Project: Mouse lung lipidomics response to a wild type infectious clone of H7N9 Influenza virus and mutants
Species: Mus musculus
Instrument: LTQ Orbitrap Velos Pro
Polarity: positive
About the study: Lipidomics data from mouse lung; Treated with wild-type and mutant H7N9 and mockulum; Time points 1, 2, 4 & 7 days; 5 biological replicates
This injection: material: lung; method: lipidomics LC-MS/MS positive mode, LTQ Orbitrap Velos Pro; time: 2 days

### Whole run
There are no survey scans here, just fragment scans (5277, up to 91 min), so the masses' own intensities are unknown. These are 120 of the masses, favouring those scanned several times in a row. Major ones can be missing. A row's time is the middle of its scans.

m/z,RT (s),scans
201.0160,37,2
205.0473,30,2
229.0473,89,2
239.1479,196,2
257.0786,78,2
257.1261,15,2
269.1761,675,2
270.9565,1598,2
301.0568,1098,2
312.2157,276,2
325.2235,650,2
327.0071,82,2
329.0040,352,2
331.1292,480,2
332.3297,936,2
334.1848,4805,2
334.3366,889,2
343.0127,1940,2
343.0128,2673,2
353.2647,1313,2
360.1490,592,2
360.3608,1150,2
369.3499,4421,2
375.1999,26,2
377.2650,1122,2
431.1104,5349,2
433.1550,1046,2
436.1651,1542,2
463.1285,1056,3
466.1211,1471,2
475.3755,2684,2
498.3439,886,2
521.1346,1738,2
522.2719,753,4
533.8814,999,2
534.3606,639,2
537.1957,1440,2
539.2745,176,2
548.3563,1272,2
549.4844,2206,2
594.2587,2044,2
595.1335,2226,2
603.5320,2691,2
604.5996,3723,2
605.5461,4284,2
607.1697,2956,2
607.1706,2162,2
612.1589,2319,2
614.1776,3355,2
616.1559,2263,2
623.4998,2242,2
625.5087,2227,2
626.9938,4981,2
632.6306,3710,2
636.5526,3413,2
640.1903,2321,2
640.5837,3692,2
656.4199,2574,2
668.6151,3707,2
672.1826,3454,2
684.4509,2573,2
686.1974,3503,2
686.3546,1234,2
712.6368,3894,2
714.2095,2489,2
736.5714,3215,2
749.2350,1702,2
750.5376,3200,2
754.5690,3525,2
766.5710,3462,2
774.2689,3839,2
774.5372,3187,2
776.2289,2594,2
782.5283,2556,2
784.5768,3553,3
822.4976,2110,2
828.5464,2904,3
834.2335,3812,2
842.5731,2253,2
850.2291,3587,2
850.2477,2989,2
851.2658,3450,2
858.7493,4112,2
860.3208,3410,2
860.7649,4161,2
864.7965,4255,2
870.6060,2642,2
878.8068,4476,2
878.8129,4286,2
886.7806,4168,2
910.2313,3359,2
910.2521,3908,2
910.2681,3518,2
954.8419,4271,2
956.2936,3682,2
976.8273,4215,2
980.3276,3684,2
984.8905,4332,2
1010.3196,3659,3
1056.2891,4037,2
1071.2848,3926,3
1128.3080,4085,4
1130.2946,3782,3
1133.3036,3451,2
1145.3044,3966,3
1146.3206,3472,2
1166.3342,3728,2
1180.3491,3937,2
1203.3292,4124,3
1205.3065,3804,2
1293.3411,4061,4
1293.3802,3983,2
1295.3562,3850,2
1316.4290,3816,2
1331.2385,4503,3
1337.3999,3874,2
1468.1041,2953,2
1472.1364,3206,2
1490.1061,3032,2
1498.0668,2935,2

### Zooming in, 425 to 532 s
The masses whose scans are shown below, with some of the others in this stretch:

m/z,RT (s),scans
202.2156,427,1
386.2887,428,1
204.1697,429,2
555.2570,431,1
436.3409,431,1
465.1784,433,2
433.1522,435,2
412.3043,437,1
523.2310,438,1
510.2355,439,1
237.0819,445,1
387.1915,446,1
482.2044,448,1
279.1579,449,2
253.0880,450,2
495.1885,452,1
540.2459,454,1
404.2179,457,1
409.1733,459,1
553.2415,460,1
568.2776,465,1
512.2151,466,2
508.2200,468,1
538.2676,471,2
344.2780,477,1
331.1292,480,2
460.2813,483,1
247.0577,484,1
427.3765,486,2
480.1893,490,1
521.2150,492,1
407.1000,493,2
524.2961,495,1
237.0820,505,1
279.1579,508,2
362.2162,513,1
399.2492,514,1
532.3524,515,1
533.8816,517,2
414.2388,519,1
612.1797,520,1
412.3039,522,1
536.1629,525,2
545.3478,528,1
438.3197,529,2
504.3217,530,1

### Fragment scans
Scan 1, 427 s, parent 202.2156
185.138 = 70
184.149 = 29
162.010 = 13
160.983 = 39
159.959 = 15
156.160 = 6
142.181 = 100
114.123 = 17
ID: Tentative composition C12H28NO+. Some main peaks are unassigned, so the spectrum may be mixed.

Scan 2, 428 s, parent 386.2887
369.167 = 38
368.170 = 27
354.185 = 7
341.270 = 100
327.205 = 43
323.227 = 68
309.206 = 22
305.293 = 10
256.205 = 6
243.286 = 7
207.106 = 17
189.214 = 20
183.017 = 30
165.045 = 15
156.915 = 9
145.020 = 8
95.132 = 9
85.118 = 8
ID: Tentative composition C21H40NO5+. This scan alone may not settle the call.

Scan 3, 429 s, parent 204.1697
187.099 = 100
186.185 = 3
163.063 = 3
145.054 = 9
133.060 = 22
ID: Composition C9H22N3O2+; not identified further. This scan alone may not settle the call. Some main peaks are unassigned, so the spectrum may be mixed.

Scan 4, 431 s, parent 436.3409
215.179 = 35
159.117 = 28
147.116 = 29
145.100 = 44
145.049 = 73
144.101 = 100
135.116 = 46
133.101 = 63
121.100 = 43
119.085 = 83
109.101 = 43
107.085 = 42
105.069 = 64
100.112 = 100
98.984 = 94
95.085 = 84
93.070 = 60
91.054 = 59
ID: Tentative composition C26H46NO4+. This scan alone may not settle the call. Confidence 0.55.
Candidates for C26H42O4 [M+NH4]+, with the chance of each: 0.15 Maxacalcitol, C=C1C(=CC=C2CCCC3(C)C2CCC3C(C)OCCC(C)(C)O)CC(O)CC1O | 0.85 not listed
Annotated peaks: 215.179 C16H23+ | 147.116 C11H15+ | 145.100 C11H13+ | 145.049 C6H9O4+ | 144.101 C7H14NO2+ | 135.116 C10H15+ | 133.101 C10H13+ | 121.100 C9H13+ | 119.085 C9H11+ | 109.101 C8H13+ | 107.085 C8H11+ | 105.069 C8H9+ | 100.112 C6H14N+ | 95.085 C7H11+ | 93.070 C7H9+ | 91.054 C7H7+

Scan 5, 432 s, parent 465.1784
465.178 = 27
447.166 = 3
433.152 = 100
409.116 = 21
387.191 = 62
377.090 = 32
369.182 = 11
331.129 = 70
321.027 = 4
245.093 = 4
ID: Precursor loses CH4O to 433.152, C4H8 to 409.116. Formula candidates: C21H29N4O6S+, score 0.11.

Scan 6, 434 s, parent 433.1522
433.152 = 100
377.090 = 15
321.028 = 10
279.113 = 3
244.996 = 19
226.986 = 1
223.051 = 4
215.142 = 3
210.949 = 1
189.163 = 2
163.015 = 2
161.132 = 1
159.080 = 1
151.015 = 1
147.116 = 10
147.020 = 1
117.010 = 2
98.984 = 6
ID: Precursor loses C4H8 to 377.090. Low-mass fragments fit 161.132 C12H17+, 147.116 C11H15+.

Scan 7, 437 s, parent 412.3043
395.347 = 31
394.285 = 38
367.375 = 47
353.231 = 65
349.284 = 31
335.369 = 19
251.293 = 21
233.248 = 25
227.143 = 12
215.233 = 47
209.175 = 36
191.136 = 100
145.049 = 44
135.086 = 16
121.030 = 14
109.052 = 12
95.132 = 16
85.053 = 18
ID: Precursor loses C3H9N to 353.231.

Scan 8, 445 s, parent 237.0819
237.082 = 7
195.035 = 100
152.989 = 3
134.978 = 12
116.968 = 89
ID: Reads as inorganic or metal-containing ion. Confidence 0.93.

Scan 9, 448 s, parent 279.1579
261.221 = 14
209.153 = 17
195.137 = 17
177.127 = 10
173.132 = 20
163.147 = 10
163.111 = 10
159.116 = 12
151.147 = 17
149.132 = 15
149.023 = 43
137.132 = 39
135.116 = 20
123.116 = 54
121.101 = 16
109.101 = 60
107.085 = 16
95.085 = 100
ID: Ion C16H23O4+, likely [M+H]+ of C16H22O4; structure open. Confidence 0.94.
Annotated peaks: 209.153 C13H21O2+ loss of C3H2O2 | 195.137 C12H19O2+ loss of C4H4O2 | 177.127 C12H17O+ | 173.132 C13H17+ | 163.147 C12H19+ | 163.111 C11H15O+ | 159.116 C12H15+ | 151.147 C11H19+ | 149.132 C11H17+ | 149.023 C8H5O3+ | 137.132 C10H17+ | 135.116 C10H15+ | 123.116 C9H15+ | 121.101 C9H13+ | 109.101 C8H13+ | 107.085 C8H11+ | 95.085 C7H11+

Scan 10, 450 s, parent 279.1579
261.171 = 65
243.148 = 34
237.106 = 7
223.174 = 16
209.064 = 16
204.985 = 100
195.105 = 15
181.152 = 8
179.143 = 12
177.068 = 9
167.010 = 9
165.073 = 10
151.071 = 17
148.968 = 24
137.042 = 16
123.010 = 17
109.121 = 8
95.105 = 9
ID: Composition C16H23O4+; not identified further. This scan alone may not settle the call. Some main peaks are unassigned, so the spectrum may be mixed.

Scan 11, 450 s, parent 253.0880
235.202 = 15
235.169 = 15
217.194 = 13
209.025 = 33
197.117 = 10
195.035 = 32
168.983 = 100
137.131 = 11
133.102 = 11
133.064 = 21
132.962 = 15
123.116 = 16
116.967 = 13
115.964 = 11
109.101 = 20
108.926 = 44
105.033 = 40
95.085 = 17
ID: Low-mass fragments fit 133.102 C10H13+, 123.116 C9H15+, 109.101 C8H13+, 95.085 C7H11+.

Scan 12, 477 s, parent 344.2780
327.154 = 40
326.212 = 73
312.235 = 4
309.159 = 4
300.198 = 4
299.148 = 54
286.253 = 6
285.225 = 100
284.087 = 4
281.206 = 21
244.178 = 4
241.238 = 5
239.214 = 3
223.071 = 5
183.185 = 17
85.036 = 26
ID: Tentative composition C19H38NO4+. Some main peaks are unassigned, so the spectrum may be mixed.

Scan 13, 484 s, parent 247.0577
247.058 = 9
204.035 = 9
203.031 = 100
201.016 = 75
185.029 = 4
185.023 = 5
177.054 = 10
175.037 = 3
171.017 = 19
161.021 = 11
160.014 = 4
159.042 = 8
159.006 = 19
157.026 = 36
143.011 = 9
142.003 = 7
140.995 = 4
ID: Precursor loses C2H6O to 201.016. Formula candidates: C7H12N4O4P+, score 0.15; C6H16O8P+, score 0.08.

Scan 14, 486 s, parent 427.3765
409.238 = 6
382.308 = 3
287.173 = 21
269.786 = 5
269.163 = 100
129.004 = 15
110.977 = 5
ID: Composition C26H51O4+; not identified further. This scan alone may not settle the call. Some main peaks are unassigned, so the spectrum may be mixed.

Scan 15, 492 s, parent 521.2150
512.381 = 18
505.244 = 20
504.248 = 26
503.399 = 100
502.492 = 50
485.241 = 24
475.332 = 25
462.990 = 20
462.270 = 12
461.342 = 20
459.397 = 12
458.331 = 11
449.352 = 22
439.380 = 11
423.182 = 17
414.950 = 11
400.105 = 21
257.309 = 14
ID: Precursor loses HCl to 485.241.

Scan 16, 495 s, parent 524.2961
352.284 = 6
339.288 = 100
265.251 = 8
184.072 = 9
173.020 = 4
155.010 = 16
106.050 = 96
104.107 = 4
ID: [M+H]+ of LPS 18:1, C24H46NO9P. Confidence 0.95.
Annotated peaks: 352.284 C21H38NO3+ | 339.288 C21H39O3+ | 265.251 C18H33O+ | 184.072 C5H15NO4P+ | 155.010 C3H8O5P+ | 106.050 C3H8NO3+

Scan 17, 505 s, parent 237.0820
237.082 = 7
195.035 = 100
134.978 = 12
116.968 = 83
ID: Reads as inorganic or metal-containing ion. Confidence 0.93.

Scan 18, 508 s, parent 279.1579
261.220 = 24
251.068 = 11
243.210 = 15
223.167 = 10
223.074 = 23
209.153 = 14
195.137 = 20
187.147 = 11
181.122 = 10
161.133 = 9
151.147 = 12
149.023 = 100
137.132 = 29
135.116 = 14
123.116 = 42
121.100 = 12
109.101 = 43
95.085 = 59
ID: Ion C16H23O4+, likely [M+H]+ of C16H22O4; structure open. Confidence 0.95.
Annotated peaks: 223.167 C14H23O2+ loss of C2O2 | 209.153 C13H21O2+ loss of C3H2O2 | 195.137 C12H19O2+ loss of C4H4O2 | 187.147 C14H19+ loss of C2H4O4 | 181.122 C11H17O2+ loss of C5H6O2 | 161.133 C12H17+ | 151.147 C11H19+ | 149.023 C8H5O3+ | 137.132 C10H17+ | 135.116 C10H15+ | 123.116 C9H15+ | 121.100 C9H13+ | 109.101 C8H13+ | 95.085 C7H11+

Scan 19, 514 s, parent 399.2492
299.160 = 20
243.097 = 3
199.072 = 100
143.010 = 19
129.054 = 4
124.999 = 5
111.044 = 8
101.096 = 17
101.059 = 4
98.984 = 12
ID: Tentative: Tri(butoxyethyl)phosphate (C18H39O7P, [M+H]+), O(CCOCCCC)P(=O)(OCCOCCCC)OCCOCCCC, or a close isomer.
Annotated peaks: 299.160 C12H28O6P+ | 243.097 C8H20O6P+ | 199.072 C6H16O5P+ | 143.010 C2H8O5P+ | 124.999 C2H6O4P+ | 101.096 C6H13O+ | 98.984 H4O4P+

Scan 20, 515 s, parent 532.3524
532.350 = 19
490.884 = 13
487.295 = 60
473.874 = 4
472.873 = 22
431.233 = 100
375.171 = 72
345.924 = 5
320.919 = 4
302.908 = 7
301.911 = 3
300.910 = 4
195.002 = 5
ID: Precursor loses C2H7N to 487.295. Formula candidates: C31H51NO4P+, score 0.19.

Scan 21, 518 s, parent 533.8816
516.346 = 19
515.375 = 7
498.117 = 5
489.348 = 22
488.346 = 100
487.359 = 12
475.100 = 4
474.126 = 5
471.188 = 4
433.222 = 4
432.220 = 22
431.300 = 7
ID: Reads as inorganic or metal-containing ion. This scan alone may not settle the call. Confidence 0.78.

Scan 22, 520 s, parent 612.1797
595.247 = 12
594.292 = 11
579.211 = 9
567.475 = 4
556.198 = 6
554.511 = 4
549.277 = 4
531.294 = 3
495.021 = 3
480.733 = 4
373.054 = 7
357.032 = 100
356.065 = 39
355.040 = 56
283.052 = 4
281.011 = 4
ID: Formula candidates: C29H30N3O12+, score 0.09.

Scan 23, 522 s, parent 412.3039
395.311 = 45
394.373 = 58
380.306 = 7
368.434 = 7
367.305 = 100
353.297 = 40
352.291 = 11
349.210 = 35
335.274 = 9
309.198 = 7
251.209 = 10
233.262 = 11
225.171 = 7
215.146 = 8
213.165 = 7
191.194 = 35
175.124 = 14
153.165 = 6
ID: Tentative composition C23H42NO5+. Some main peaks are unassigned, so the spectrum may be mixed.

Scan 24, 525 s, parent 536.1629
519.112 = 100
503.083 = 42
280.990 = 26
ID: Reads as siloxane background ion. This scan alone may not settle the call. Confidence 0.93.

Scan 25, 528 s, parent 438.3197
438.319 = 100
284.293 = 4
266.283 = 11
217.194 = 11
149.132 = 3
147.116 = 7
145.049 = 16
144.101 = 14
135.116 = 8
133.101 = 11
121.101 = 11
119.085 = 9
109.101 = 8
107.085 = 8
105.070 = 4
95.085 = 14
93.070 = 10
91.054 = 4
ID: Tentatively the lipid CAR 18:3;O (C25H43NO5, [M+H]+). Confidence 0.62.
Annotated peaks: 438.319 precursor | 284.293 C18H38NO+ | 266.283 C18H36N+ | 217.194 C16H25+ | 149.132 C11H17+ | 147.116 C11H15+ | 145.049 C6H9O4+ | 144.101 C7H14NO2+ | 135.116 C10H15+ | 133.101 C10H13+ | 121.101 C9H13+ | 119.085 C9H11+ | 109.101 C8H13+ | 107.085 C8H11+ | 105.070 C8H9+ | 95.085 C7H11+ | 93.070 C7H9+ | 91.054 C7H7+

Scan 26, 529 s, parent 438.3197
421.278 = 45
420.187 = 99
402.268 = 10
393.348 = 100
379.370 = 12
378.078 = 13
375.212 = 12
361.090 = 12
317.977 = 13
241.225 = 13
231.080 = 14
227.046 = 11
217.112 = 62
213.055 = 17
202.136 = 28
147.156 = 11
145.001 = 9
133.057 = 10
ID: Tentative composition C25H44NO5+. This scan alone may not settle the call. Some main peaks are unassigned, so the spectrum may be mixed.

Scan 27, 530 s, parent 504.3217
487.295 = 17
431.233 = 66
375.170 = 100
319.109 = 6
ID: Tentative composition C29H47NO4P+. Confidence 0.59.
Candidates for C29H43O4P [M+NH4]+, with the chance of each: 0.29 CC(C)(C)c1cc2c(c(C(C)(C)C)c1)OP(=O)(O)Oc1c(cc(C(C)(C)C)cc1C(C)(C)C)C2 | 0.71 not listed
Annotated peaks: 487.295 C29H44O4P+ loss of NH3 | 431.233 C25H36O4P+ loss of C4H11N | 375.170 C21H28O4P+ | 319.109 C17H20O4P+

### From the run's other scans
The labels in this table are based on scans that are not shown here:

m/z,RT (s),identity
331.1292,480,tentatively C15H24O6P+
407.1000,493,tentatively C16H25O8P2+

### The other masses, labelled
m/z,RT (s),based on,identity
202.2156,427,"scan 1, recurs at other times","tentatively C12H28NO+ (the spectrum may be mixed) (perhaps background, or a peak's tail)"
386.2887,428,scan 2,tentatively C21H40NO5+
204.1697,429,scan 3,probably C9H22N3O2+ (the spectrum may be mixed)
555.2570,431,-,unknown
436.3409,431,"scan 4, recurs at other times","tentatively C26H46NO4+ (perhaps background, or a peak's tail)"
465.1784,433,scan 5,unknown
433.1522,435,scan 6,unknown
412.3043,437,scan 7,unknown
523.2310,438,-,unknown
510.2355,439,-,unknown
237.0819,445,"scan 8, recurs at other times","probably an inorganic or metal-containing ion (perhaps background, or a peak's tail)"
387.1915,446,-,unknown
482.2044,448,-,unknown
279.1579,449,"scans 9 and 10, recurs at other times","probably C16H22O4 [M+H]+ (perhaps background, or a peak's tail)"
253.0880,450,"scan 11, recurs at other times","unknown (perhaps background, or a peak's tail)"
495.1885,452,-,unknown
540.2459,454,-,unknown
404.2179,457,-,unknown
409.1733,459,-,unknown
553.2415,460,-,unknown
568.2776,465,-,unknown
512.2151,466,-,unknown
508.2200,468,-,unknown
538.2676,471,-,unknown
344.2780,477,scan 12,tentatively C19H38NO4+ (the spectrum may be mixed)
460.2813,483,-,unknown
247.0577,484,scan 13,unknown
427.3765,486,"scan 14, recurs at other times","probably C26H51O4+ (the spectrum may be mixed) (perhaps background, or a peak's tail)"
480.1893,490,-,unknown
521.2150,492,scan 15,unknown
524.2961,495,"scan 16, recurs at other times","LPS 18:1, C24H46NO9P [M+H]+ (perhaps background, or a peak's tail)"
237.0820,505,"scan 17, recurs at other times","probably an inorganic or metal-containing ion (perhaps background, or a peak's tail)"
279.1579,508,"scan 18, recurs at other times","probably C16H22O4 [M+H]+ (perhaps background, or a peak's tail)"
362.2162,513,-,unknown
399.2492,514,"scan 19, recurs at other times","tentatively Tri(butoxyethyl)phosphate or an isomer, C18H39O7P [M+H]+, usually a lab contaminant (perhaps background, or a peak's tail)"
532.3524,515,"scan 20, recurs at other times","unknown (perhaps background, or a peak's tail)"
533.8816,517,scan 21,probably an inorganic or metal-containing ion
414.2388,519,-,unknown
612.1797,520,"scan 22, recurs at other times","unknown (perhaps background, or a peak's tail)"
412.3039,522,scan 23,tentatively C23H42NO5+ (the spectrum may be mixed)
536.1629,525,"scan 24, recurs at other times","probably a siloxane background ion (perhaps background, or a peak's tail)"
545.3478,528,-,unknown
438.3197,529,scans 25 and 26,"tentatively CAR 18:3;O, C25H43NO5 [M+H]+"
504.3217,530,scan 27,tentatively C29H47NO4P+